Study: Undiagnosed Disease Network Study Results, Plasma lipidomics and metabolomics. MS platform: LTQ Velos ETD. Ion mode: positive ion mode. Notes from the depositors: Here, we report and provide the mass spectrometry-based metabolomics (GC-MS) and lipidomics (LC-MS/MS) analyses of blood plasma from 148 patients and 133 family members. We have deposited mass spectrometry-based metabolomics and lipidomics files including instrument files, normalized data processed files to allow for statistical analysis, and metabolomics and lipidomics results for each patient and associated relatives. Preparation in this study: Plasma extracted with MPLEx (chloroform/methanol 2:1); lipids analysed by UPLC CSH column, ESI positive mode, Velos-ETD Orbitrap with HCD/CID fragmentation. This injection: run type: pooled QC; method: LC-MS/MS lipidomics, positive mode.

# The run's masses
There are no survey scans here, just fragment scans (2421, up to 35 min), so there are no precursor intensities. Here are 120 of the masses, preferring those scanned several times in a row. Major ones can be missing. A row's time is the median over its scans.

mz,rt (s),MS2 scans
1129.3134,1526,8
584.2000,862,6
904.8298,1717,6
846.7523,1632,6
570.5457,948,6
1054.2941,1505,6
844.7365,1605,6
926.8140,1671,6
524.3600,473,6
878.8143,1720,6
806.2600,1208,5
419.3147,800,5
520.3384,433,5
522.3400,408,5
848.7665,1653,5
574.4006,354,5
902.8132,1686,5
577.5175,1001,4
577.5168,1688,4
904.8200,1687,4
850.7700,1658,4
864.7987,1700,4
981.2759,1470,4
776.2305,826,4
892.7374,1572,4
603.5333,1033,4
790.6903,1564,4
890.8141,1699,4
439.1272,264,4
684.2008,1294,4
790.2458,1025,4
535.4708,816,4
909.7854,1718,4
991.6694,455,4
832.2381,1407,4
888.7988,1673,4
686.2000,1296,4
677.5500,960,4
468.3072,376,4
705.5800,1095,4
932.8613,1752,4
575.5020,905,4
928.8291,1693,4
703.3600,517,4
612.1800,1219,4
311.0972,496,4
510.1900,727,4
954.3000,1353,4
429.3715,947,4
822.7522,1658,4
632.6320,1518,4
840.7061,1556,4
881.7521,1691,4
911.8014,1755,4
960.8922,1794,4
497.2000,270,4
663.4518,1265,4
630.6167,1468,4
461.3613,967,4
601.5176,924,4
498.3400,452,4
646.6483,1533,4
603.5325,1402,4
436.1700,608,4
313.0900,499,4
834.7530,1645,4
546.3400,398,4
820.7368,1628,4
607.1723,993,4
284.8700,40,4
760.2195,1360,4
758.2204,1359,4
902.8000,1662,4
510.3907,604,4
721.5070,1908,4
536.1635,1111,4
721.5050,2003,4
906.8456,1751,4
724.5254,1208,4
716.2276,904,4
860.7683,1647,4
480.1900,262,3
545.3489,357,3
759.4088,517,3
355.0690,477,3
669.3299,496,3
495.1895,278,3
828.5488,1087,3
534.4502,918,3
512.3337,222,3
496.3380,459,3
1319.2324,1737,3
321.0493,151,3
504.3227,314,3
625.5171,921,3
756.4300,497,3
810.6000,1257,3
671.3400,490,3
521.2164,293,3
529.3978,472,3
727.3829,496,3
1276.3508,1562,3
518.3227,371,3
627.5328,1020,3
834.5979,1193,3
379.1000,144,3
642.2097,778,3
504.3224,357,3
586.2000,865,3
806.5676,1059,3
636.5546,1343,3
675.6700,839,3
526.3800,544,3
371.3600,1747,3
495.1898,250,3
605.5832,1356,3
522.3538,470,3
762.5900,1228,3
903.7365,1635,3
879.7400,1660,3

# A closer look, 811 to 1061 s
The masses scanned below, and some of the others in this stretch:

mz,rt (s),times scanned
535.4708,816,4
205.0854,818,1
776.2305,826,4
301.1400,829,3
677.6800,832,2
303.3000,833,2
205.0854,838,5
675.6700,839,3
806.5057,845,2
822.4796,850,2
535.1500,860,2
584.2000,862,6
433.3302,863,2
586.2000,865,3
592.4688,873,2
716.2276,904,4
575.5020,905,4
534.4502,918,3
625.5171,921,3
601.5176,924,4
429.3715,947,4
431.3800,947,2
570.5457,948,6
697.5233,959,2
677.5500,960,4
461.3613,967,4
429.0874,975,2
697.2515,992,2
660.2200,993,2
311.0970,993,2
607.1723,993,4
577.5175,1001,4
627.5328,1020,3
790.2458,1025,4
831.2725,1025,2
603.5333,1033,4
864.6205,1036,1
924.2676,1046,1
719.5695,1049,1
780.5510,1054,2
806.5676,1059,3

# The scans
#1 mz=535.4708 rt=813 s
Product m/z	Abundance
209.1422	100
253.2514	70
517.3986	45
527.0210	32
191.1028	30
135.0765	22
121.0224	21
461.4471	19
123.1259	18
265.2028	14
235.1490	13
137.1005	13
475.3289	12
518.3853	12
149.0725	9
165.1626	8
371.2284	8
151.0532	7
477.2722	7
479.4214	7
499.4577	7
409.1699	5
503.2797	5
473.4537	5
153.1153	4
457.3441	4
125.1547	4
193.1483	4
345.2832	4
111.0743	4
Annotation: Ion formula C34H63O4+; adduct and structure open. This scan alone may not settle the call. Much of the strong signal is not assigned to this ion.

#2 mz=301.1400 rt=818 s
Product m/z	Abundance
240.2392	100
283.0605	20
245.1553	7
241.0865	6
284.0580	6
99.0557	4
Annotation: Ion formula C16H22NaO4+; adduct and structure open. Another ion of the same compound would help confirm this.

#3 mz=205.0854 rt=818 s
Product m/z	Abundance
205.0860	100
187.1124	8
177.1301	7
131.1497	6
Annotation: Tentative composition C12H13O3+.

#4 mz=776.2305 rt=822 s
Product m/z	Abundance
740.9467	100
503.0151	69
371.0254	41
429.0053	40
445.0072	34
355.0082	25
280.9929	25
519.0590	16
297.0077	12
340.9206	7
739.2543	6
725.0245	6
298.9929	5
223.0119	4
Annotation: Reads as siloxane background ion. This scan alone may not settle the call. (p = 0.93)

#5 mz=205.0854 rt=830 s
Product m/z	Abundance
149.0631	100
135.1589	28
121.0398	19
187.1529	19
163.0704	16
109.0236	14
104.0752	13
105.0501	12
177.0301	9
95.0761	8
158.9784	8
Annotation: Tentative composition C12H13O3+. This scan alone may not settle the call. Much of the strong signal is not assigned to this ion.

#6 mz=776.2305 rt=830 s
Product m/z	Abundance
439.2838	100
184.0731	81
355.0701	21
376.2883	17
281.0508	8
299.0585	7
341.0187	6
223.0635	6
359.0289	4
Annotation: Reads as siloxane background ion. This scan alone may not settle the call. (p = 0.93)

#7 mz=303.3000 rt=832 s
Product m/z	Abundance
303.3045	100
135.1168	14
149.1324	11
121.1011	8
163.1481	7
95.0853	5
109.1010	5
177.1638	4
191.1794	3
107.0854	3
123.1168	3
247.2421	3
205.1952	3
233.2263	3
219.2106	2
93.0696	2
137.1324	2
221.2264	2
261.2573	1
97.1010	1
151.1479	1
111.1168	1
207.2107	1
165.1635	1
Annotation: Low-mass fragments fit 97.1010 C7H13+, 95.0853 C7H11+, 93.0696 C7H9+. Formula candidates: C17H39N2O2+ 0.22.

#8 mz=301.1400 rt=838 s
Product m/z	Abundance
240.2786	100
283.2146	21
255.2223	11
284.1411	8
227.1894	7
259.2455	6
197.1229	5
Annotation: Tentative composition C16H22NaO4+. This scan alone may not settle the call.

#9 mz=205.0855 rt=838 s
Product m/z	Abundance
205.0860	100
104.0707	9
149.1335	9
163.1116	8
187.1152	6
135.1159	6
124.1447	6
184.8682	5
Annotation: Ion formula C12H13O3+; adduct and structure open. This scan alone may not settle the call.

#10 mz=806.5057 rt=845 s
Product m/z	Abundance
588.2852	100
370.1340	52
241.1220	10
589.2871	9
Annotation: C48H69N3NaO6+; most likely C48H69N3O6 as [M+Na]+. No structure assigned. (p = 0.75). Class: Benzene and substituted derivatives. This scan alone may not settle the call.
Peak formulas, by exact mass: 241.1220 = C16H17O2+ | 370.1340 = C26H16N3+

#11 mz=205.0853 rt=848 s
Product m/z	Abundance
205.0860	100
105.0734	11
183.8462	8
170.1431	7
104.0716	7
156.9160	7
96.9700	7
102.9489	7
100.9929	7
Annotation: Tentative composition C12H13O3+. This scan alone may not settle the call.

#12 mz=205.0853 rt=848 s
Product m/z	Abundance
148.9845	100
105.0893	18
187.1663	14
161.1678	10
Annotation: Ion formula C12H13O3+; adduct and structure open. This scan alone may not settle the call. Much of the strong signal is not assigned to this ion.

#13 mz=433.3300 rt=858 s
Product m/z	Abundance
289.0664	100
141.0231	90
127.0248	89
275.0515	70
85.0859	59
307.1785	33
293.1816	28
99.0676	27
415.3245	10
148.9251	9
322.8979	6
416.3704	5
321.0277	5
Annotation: Ion formula C27H45O4+; adduct and structure open. This scan alone may not settle the call. Much of the strong signal is not assigned to this ion.

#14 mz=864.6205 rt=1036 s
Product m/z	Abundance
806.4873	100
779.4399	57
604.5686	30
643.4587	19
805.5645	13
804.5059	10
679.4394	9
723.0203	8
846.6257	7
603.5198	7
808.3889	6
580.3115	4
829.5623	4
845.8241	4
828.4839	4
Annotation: Tentative composition C46H90NO11S+. This scan alone may not settle the call. Much of the strong signal is not assigned to this ion.

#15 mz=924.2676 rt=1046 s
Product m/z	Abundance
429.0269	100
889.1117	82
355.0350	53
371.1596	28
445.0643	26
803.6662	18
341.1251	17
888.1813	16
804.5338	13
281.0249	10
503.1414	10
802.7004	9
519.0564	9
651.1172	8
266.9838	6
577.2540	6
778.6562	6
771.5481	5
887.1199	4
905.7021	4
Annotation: Reads as siloxane background ion. This scan alone may not settle the call. (p = 0.93)

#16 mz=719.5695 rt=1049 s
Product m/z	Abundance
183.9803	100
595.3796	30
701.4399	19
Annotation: Tentative composition C39H80N2O7P+. This scan alone may not settle the call.

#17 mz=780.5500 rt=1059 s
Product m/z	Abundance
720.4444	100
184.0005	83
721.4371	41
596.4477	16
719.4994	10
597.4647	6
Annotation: Ion formula C44H79NO8P+; adduct and structure open. This scan alone may not settle the call. Much of the strong signal is not assigned to this ion.

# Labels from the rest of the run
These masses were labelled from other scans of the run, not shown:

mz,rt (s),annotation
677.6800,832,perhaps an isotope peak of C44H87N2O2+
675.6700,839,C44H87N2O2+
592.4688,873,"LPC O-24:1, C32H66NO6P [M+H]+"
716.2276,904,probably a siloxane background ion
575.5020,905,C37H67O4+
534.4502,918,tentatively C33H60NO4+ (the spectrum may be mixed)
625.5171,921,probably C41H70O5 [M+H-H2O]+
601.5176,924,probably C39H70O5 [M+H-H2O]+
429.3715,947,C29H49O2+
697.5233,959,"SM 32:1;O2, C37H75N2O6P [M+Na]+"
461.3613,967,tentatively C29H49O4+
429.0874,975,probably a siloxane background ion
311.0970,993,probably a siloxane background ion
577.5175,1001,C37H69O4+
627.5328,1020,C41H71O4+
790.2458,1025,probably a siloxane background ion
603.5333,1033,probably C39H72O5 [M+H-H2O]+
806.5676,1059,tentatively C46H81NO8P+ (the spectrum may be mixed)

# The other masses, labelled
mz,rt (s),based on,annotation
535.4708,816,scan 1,probably C34H63O4+ (the spectrum may be mixed)
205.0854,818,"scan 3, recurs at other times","tentatively C12H13O3+ (perhaps background, or a peak's tail)"
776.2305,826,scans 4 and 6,probably a siloxane background ion
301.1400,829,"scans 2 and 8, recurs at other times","probably C16H22NaO4+ (perhaps background, or a peak's tail)"
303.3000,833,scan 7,not assigned
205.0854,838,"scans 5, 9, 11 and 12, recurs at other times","tentatively C12H13O3+ (the spectrum may be mixed) (perhaps background, or a peak's tail)"
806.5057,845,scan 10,probably C48H69N3O6 [M+Na]+
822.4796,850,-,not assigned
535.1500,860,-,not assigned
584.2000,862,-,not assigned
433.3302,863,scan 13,probably C27H45O4+ (the spectrum may be mixed)
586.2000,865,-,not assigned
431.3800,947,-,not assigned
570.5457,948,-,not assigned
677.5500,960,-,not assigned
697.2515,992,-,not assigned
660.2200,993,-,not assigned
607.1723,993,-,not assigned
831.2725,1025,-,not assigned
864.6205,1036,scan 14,tentatively C46H90NO11S+ (the spectrum may be mixed)
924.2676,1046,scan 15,probably a siloxane background ion
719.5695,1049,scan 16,tentatively C39H80N2O7P+
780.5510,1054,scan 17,probably C44H79NO8P+ (the spectrum may be mixed)